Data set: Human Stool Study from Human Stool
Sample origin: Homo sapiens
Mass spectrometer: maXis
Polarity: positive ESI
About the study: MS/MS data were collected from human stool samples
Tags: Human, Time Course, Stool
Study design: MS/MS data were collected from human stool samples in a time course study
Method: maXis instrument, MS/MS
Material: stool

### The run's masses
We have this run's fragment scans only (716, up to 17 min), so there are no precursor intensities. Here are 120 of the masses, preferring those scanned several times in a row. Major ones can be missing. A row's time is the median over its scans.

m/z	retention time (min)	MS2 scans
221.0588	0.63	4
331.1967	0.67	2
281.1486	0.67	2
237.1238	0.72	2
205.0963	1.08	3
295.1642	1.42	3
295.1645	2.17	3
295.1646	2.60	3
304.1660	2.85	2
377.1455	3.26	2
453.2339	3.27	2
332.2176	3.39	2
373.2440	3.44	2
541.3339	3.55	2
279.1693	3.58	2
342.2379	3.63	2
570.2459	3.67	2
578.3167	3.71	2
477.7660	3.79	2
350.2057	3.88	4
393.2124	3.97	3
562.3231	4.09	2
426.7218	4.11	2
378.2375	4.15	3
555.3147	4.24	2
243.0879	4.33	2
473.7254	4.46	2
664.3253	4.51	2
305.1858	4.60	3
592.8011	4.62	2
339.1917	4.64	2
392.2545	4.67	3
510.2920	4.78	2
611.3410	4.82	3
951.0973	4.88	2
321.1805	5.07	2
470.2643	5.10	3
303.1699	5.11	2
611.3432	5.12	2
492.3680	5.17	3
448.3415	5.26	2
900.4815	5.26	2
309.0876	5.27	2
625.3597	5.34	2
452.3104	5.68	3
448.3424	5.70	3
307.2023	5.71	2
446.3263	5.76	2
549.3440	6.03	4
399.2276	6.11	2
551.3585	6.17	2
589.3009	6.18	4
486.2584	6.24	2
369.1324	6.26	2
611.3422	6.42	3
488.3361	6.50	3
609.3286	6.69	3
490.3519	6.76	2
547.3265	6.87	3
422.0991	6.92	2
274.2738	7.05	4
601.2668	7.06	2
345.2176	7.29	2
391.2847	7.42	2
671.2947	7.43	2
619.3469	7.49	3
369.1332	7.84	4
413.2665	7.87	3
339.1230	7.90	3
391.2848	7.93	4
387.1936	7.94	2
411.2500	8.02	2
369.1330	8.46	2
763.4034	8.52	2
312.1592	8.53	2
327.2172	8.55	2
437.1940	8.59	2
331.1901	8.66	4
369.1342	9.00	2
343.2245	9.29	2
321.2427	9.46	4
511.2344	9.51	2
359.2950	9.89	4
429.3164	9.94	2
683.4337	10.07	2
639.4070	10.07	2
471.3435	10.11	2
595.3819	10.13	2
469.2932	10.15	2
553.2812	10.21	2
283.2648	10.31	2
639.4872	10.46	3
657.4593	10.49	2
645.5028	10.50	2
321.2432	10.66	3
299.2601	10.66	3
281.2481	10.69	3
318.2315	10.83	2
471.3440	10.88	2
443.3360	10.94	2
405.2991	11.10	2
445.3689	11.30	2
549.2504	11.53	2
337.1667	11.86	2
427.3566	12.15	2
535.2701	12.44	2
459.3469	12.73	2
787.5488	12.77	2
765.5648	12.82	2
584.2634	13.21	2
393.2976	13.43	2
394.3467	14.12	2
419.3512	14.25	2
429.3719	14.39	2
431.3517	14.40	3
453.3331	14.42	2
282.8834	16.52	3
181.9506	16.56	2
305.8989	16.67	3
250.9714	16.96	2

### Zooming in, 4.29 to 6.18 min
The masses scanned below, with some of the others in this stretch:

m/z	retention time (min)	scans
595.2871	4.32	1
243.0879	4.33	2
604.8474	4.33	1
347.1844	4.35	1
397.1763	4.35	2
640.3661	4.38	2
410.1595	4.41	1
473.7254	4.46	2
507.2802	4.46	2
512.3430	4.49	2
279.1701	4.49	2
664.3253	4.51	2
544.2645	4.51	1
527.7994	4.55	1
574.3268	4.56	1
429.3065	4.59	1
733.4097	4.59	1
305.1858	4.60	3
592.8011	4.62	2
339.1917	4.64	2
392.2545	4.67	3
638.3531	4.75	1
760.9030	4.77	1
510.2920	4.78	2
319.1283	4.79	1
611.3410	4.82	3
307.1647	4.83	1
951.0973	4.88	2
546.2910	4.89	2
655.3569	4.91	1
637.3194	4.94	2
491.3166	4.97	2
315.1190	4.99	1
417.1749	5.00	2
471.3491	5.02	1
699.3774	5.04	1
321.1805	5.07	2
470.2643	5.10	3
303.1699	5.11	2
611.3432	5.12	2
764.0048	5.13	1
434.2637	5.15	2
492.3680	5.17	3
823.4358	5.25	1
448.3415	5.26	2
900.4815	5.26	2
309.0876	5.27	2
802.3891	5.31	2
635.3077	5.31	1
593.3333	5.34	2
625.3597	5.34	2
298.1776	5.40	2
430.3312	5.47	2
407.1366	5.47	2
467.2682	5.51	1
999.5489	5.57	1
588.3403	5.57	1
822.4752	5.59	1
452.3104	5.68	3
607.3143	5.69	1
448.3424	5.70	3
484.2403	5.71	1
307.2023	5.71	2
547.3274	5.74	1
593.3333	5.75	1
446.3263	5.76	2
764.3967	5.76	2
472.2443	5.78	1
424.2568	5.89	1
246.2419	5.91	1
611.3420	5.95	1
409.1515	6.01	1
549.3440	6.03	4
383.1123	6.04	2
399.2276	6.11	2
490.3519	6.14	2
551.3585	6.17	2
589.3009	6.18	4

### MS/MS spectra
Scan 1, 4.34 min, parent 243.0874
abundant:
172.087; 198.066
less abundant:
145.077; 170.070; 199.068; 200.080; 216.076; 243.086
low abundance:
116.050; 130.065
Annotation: Level 3: C12H10N4O2 | [M+H]+ | lumichrome or isomer | Cc1cc2nc3[nH]c(=O)[nH]c(=O)c3nc2cc1C.
Fragment ions:
130.065 C9H8N+ loss of C3H3N3O2
145.077 C9H9N2+ loss of C3H2N2O2
172.087 C10H10N3+ loss of C2HNO2
198.066 C11H8N3O+ loss of CH3NO
216.076 C11H10N3O2+ loss of HCN
243.086 C12H11N4O2+ precursor

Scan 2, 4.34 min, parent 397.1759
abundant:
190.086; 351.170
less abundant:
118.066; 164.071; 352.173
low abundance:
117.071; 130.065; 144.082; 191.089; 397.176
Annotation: Formula C22H24N2O5, ion [M+H]+. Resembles Benazeprilat (OC(=O)CN1C(=O)C(NC(CCc2ccccc2)C(=O)O)CCc2ccccc21) but not peak for peak; possibly an isomer. Compound class: Organic acids and derivatives > Carboxylic acids and derivatives.
Fragment ions:
117.071 C9H9+
118.066 C8H8N+
130.065 C9H8N+
144.082 C10H10N+
164.071 C9H10NO2+
190.086 C11H12NO2+
351.170 C21H23N2O3+ loss of CH2O2
397.176 C22H25N2O5+ precursor

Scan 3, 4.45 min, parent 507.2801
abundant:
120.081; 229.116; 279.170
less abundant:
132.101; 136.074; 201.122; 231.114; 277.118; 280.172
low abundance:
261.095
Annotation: C25H39N4O7+; most likely C25H38N4O7 as [M+H]+. No structure assigned.
Fragment ions:
120.081 C8H10N+
132.101 C6H14NO2+
136.074 C6H8N4+•
231.114 C13H15N2O2+
261.095 C9H15N3O6+•
277.118 C14H17N2O4+
279.170 C15H23N2O3+
Chance of each structure for C25H38N4O7 [M+H]+:
CC(C)CC(NC(=O)C(Cc1ccccc1)NC(=O)C(CCC(=O)O)NC(=O)C(N)C(C)C)C(=O)O (in silico) 0.08
CCC(C)C(NC(=O)C(Cc1ccccc1)NC(=O)C(CCC(=O)O)NC(=O)C(N)C(C)C)C(=O)O (in silico) 0.07
something else 0.85

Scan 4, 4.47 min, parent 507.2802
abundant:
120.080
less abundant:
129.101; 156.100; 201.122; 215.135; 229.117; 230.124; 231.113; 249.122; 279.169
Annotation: Best ion formula, uncertain: C25H39N4O7+.
Fragment ions:
120.080 C8H10N+
229.117 C10H17N2O4+
231.113 C13H15N2O2+
279.169 C15H23N2O3+

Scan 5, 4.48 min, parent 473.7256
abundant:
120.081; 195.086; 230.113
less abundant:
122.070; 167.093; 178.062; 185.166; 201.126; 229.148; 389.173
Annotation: Low-mass fragments fit 120.081 C8H10N+. Possible markers: 120.081 (phenylalanine immonium).

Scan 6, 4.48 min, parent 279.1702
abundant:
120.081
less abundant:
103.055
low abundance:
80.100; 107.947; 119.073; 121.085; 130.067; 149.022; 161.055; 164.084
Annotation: C15H23N2O3+; most likely C15H22N2O3 as [M+H]+. No structure assigned. Likely class: Carboxylic acids and derivatives.
Fragment ions:
103.055 C8H7+ loss of C7H16N2O3
120.081 C8H10N+ loss of C7H13NO3

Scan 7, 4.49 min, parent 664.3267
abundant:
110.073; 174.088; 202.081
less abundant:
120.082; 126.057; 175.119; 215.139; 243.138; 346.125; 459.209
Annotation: Low-mass fragments fit 120.082 C8H10N+. Possible markers: 120.082 (phenylalanine immonium).

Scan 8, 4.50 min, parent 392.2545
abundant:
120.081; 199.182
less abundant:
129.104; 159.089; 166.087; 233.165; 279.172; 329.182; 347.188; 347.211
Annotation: C21H34N3O4+; most likely C21H33N3O4 as [M+H]+. No structure assigned. Much of the strong signal is not assigned to this ion.

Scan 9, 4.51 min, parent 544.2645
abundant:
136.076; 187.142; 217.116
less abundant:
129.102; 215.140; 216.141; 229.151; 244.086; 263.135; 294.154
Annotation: Low-mass fragments fit 136.076 C8H10NO+. Possible markers: 136.076 (tyrosine immonium).

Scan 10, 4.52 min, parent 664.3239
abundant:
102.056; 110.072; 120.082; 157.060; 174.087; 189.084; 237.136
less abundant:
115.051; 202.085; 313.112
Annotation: Low-mass fragments fit 174.087 C6H12N3O3+, 120.082 C8H10N+. Possible markers: 120.082 (phenylalanine immonium).

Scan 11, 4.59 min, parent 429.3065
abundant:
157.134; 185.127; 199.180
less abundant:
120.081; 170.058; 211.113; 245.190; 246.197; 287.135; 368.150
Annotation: Low-mass fragments fit 157.134 C8H17N2O+, 120.081 C8H10N+. Possible markers: 120.081 (phenylalanine immonium).

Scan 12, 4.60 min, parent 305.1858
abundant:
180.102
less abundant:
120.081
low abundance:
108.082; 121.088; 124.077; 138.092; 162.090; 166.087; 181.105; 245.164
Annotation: Best ion formula, uncertain: C17H25N2O3+.
Fragment ions:
120.081 C8H10N+ loss of C9H15NO3
138.092 C8H12NO+ loss of C9H13NO2
166.087 C9H12NO2+ loss of C8H13NO
180.102 C10H14NO2+ loss of C7H11NO

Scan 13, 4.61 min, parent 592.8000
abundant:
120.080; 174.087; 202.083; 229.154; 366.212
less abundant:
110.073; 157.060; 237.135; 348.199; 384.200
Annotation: Low-mass fragments fit 174.087 C6H12N3O3+, 120.080 C8H10N+. Possible markers: 120.080 (phenylalanine immonium).

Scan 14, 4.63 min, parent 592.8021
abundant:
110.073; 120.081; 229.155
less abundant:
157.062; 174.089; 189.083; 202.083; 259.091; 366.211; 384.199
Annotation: Low-mass fragments fit 120.081 C8H10N+. Possible markers: 120.081 (phenylalanine immonium).

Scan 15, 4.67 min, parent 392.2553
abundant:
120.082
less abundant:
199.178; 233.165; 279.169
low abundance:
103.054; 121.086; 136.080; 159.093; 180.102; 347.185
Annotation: C21H34N3O4+; most likely C21H33N3O4 as [M+H]+. No structure assigned.
Fragment ions:
103.054 C8H7+
120.082 C8H10N+
180.102 C10H14NO2+
233.165 C14H21N2O+ loss of C7H13NO3
Chance of each structure for C21H33N3O4 [M+H]+:
Phe-Leu-Ile, CCC(C)C(NC(=O)C(CC(C)C)NC(=O)C(N)Cc1ccccc1)C(=O)O 0.09
Leu-Phe-Leu, CC(C)CC(N)C(=O)NC(Cc1ccccc1)C(=O)NC(CC(C)C)C(=O)O 0.07
Phe-Leu-Leu, CC(C)CC(NC(=O)C(CC(C)C)NC(=O)C(N)Cc1ccccc1)C(=O)O 0.05
Phe-Ile-Ile, CCC(C)C(NC(=O)C(NC(=O)C(N)Cc1ccccc1)C(C)CC)C(=O)O 0.05
something else 0.74

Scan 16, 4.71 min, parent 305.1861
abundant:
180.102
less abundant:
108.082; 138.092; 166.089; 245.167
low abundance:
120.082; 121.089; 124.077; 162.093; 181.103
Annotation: C17H25N2O3+; most likely C17H24N2O3 as [M+H]+. No structure assigned. A better scan would help confirm this.
Fragment ions:
120.082 C8H10N+ loss of C9H15NO3
121.089 C8H11N+•
138.092 C8H12NO+ loss of C9H13NO2
180.102 C10H14NO2+ loss of C7H11NO

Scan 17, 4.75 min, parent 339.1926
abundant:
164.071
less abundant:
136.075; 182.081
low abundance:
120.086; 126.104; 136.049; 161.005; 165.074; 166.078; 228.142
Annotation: Tentative formulas, best first: C17H27N2O5+, score 0.33.

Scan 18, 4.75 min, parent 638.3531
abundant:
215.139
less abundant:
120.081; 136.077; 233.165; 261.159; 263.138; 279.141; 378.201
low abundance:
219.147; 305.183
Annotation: Low-mass fragments fit 136.077 C8H10NO+, 120.081 C8H10N+. Possible markers: 136.077 (tyrosine immonium), 120.081 (phenylalanine immonium).

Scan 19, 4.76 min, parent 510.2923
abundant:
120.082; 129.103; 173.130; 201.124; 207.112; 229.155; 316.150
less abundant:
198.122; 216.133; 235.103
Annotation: Low-mass fragments fit 129.103 C6H13N2O+, 120.082 C8H10N+. Possible markers: 120.082 (phenylalanine immonium).

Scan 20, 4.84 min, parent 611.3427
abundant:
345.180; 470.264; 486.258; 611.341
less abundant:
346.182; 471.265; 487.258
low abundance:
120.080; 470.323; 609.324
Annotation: Best ion formula, uncertain: C33H47N4O7+.
Fragment ions:
120.080 C8H10N+
345.180 C19H25N2O4+
470.264 C26H36N3O5+ loss of C7H11NO2
486.258 C26H36N3O6+ loss of C7H11NO
611.341 C33H47N4O7+ precursor

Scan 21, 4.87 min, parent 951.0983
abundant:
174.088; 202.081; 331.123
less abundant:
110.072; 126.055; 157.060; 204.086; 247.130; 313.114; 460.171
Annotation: Unassigned.

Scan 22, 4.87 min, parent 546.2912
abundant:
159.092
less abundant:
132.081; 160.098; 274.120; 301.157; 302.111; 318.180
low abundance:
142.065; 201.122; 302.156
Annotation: Best ion formula, uncertain: C27H40N5O7+.
Fragment ions:
132.081 C9H10N+
142.065 C10H8N+
159.092 C10H11N2+
274.120 C14H16N3O3+
301.157 C17H21N2O3+
302.111 C10H16N5O6+
318.180 C17H24N3O3+
Chance of each structure for C27H39N5O7 [M+H]+:
CCC(C)C(NC(=O)CCC(=O)O)C(=O)NC(C(=O)NC(Cc1c[nH]c2ccccc12)C(=O)NO)C(C)CC 0.14
something else 0.86

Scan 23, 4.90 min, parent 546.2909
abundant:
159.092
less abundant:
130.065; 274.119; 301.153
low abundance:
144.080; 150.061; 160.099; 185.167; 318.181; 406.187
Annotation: Low-mass fragments fit 159.092 C10H11N2+, 130.065 C9H8N+. Possible markers: 159.092 (tryptophan immonium), 130.065 (indole methylene).

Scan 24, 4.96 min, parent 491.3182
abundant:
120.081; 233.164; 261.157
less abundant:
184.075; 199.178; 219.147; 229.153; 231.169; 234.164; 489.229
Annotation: Low-mass fragments fit 120.081 C8H10N+. Possible markers: 120.081 (phenylalanine immonium).

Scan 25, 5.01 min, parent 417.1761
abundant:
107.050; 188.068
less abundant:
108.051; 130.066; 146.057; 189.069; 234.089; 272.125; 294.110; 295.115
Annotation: Low-mass fragments fit 130.066 C9H8N+, 107.050 C7H7O+. Possible markers: 130.066 (indole methylene).

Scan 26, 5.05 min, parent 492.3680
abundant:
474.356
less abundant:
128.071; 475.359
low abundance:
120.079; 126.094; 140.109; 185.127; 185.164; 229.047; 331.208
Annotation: Best ion formula, uncertain: C29H50NO5+.
Fragment ions:
128.071 C6H10NO2+
474.356 C29H48NO4+ loss of H2O

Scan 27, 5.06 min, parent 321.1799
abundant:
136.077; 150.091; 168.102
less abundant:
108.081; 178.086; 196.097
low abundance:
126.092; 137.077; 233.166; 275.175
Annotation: C17H25N2O4+; most likely C17H24N2O4 as [M+H]+. No structure assigned.
Fragment ions:
108.081 C7H10N+
126.092 C7H12NO+ loss of C10H13NO3
136.077 C8H10NO+ loss of C9H15NO3
150.091 C9H12NO+ loss of C8H13NO3
168.102 C9H14NO2+ loss of C8H11NO2
178.086 C10H12NO2+ loss of C7H13NO2
196.097 C10H14NO3+ loss of C7H11NO
233.166 C14H21N2O+ loss of C3H4O3
275.175 C16H23N2O2+ loss of CH2O2

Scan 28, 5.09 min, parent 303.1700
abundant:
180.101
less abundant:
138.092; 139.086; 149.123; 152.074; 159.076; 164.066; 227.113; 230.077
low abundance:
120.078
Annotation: Best ion formula, uncertain: C17H23N2O3+. A better scan would help confirm this.

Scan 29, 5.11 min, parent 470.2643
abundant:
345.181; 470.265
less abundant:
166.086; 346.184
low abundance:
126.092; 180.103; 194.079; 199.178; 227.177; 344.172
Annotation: Best ion formula, uncertain: C26H36N3O5+. Possibly formed in the source.
Fragment ions:
126.092 C7H12NO+
166.086 C9H12NO2+
180.103 C10H14NO2+
344.172 C19H24N2O4+•
345.181 C19H25N2O4+ loss of C7H11NO
470.265 C26H36N3O5+ precursor

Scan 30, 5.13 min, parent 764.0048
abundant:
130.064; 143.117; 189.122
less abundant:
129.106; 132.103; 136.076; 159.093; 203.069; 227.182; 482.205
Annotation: Low-mass fragments fit 132.103 C6H14NO2+.

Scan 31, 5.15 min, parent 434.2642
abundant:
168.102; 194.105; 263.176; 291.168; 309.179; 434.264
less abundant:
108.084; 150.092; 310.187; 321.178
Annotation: Best ion formula, uncertain: C23H36N3O5+.

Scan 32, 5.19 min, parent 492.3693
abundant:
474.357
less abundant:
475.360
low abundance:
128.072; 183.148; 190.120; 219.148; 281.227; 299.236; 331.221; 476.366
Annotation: C29H50NO5+; most likely C29H49NO5 as [M+H]+. No structure assigned. Likely class: Steroids and steroid derivatives. A better scan would help confirm this.
Fragment ions:
299.236 C21H31O+ loss of C8H19NO4
474.357 C29H48NO4+ loss of H2O

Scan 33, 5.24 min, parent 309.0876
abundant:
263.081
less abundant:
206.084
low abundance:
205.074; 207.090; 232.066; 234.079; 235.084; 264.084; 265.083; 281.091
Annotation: [M+H]+ of C17H12N2O4, probably Flazin, O=C(O)c1cc2c([nH]c3ccccc32)c(-c2ccc(CO)o2)n1.
Fragment ions:
206.084 C14H10N2+•
263.081 C16H11N2O2+ loss of CH2O2
281.091 C16H13N2O3+ loss of CO
Chance of each structure for C17H12N2O4 [M+H]+:
Flazin, O=C(O)c1cc2c([nH]c3ccccc32)c(-c2ccc(CO)o2)n1 0.78
something else 0.22

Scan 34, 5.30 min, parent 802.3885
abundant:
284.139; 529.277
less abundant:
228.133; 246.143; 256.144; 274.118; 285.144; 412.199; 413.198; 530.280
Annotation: C40H52N9O9+; most likely C40H51N9O9 as [M+H]+. No structure assigned.
Fragment ions:
256.144 C15H18N3O+
284.139 C16H18N3O2+
Chance of each structure for C40H51N9O9 [M+H]+:
CC(C)C(NC(=O)C(CCC(N)=O)NC(=O)C(Cc1c[nH]c2ccccc12)NC(=O)C1CCCN1C(=O)C(Cc1c[nH]c2ccccc12)NC(=O)C(N)CO)C(=O)O (in silico) 0.18
something else 0.82

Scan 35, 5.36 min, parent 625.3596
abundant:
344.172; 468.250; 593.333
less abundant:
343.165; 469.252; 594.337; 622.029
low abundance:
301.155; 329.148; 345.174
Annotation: C34H49N4O7+; most likely C34H48N4O7 as [M+H]+. No structure assigned. Likely class: Tetrapyrroles and derivatives.
Fragment ions:
301.155 C17H21N2O3+
329.148 C18H21N2O4+
343.165 C19H23N2O4+
344.172 C16H26NO7+
468.250 C26H34N3O5+ loss of C8H15NO2
593.333 C33H45N4O6+ loss of CH4O

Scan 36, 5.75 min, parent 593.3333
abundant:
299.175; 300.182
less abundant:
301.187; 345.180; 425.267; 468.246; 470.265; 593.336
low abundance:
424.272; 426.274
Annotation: C33H45N4O6+; most likely C33H44N4O6 as [M+H]+. No structure assigned. Likely class: Tetrapyrroles and derivatives.
Fragment ions:
299.175 C18H23N2O2+
300.182 C15H26NO5+
424.272 C23H38NO6+ loss of C10H7N3
470.265 C26H36N3O5+ loss of C7H9NO
593.336 C33H45N4O6+ precursor
Chance of each structure for C33H44N4O6 [M+H]+:
Urobilinogen, CCC1=C(C)C(Cc2[nH]c(Cc3[nH]c(CC4NC(=O)C(C)=C4CC)c(C)c3CCC(=O)O)c(CCC(=O)O)c2C)NC1=O 0.49
CCC=C(C)C(Cc1[nH]c(C=C2N=C(CC3NC(=O)C(C)=C3CC)C(C)=C2CCC(=O)O)c(CCC(=O)O)c1C)NC=O 0.04
something else 0.47

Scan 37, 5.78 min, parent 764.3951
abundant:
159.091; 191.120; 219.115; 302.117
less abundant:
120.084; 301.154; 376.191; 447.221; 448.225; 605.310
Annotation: C39H54N7O9+; most likely C39H53N7O9 as [M+H]+. No structure assigned. A better scan would help confirm this.
Fragment ions:
301.154 C17H21N2O3+
376.191 C24H26NO3+
447.221 C17H31N6O8+

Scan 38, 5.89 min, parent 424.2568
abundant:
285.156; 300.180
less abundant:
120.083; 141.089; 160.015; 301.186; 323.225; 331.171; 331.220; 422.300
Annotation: Unknown.

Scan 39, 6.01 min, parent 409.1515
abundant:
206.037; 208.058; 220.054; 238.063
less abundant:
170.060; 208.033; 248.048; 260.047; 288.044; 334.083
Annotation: amlodipine, CCOC(=O)C1=C(COCCN)NC(C)=C(C(=O)OC)C1c1ccccc1Cl; C20H25ClN2O5, [M+H]+. No standard was run.
Fragment ions:
170.060 C11H8NO+
206.037 C11H9ClNO+
220.054 C12H11ClNO+ loss of C8H15NO4
238.063 C12H13ClNO2+ loss of C8H13NO3
248.048 C13H11ClNO2+ loss of C7H15NO3
260.047 C14H11ClNO2+ loss of C6H15NO3
334.083 C17H17ClNO4+ loss of C3H9NO
Chance of each structure for C20H25ClN2O5 [M+H]+:
amlodipine, CCOC(=O)C1=C(COCCN)NC(C)=C(C(=O)OC)C1c1ccccc1Cl 0.93
something else 0.07

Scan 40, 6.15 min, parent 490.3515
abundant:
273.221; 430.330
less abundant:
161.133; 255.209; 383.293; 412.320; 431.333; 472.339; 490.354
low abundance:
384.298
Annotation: C29H48NO5+; most likely C29H47NO5 as [M+H]+. No structure assigned. Likely class: Steroids and steroid derivatives.
Fragment ions:
161.133 C12H17+
273.221 C19H29O+
383.293 C26H39O2+ loss of C3H9NO3
412.320 C27H42NO2+ loss of C2H6O3
430.330 C27H44NO3+ loss of C2H4O2
490.354 C29H48NO5+ precursor
Chance of each structure for C29H47NO5 [M+H]+:
CC(=O)OC1CC(CO)CNC12OC1CC3C4CCC5CC(O)CCC5(C)C4CCC3(C)C1C2C (in silico) 0.15
CC(=O)OC1CCC2(C)C(CCC3C2CCC2(C)C3CC3OC4(NCC(CO)CC4O)C(C)C32)C1 (in silico) 0.03
something else 0.82

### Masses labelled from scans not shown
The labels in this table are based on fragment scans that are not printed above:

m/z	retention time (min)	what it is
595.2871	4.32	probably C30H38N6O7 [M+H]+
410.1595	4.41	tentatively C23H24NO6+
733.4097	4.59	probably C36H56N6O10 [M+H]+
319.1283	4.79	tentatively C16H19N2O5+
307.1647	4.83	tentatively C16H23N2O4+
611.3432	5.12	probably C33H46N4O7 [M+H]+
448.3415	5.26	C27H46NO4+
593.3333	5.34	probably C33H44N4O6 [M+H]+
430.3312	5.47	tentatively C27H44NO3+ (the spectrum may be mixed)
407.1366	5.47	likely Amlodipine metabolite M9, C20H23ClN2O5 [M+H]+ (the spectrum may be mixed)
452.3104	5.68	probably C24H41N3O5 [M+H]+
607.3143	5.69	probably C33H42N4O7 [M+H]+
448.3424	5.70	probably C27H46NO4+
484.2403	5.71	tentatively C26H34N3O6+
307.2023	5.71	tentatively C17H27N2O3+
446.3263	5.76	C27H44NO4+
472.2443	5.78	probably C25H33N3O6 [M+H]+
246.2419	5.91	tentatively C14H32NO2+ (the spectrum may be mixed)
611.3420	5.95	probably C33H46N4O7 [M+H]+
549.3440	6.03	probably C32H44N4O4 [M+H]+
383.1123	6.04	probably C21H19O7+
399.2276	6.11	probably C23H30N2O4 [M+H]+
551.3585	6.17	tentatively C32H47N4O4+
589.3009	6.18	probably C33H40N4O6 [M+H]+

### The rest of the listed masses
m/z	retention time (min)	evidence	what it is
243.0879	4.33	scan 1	tentatively lumichrome or an isomer, C12H10N4O2 [M+H]+
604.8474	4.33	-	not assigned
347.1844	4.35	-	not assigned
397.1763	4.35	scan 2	tentatively Benazeprilat or an isomer, C22H24N2O5 [M+H]+
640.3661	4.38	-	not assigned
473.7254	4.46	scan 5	not assigned
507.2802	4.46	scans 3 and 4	probably C25H38N4O7 [M+H]+
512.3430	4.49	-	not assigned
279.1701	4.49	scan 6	probably C15H22N2O3 [M+H]+
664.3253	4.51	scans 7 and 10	not assigned
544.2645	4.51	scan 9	not assigned
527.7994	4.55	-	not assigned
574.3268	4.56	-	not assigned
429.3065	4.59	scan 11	not assigned
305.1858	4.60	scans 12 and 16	probably C17H24N2O3 [M+H]+
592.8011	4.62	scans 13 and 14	not assigned
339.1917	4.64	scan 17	not assigned
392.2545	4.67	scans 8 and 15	probably C21H33N3O4 [M+H]+ (the spectrum may be mixed)
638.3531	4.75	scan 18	not assigned
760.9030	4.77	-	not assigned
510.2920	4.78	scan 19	not assigned
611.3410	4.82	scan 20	tentatively C33H47N4O7+
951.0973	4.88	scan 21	not assigned
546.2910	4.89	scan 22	tentatively C27H40N5O7+
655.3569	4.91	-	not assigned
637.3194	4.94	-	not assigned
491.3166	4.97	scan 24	not assigned
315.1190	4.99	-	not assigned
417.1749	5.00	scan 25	not assigned
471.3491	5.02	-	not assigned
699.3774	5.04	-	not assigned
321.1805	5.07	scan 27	probably C17H24N2O4 [M+H]+
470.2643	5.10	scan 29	tentatively C26H36N3O5+
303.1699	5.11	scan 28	tentatively C17H23N2O3+
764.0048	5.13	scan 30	not assigned
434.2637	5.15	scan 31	tentatively C23H36N3O5+
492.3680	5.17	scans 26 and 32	probably C29H49NO5 [M+H]+
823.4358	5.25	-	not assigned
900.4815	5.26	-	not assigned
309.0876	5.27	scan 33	likely Flazin, C17H12N2O4 [M+H]+
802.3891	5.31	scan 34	probably C40H51N9O9 [M+H]+
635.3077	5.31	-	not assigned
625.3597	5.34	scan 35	probably C34H48N4O7 [M+H]+
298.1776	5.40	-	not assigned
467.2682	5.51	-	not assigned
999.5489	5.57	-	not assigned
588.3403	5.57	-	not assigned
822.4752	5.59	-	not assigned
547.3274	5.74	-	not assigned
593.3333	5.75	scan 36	probably C33H44N4O6 [M+H]+
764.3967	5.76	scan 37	probably C39H53N7O9 [M+H]+
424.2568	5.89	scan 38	not assigned
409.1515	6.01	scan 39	amlodipine, C20H25ClN2O5 [M+H]+
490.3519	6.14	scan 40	probably C29H47NO5 [M+H]+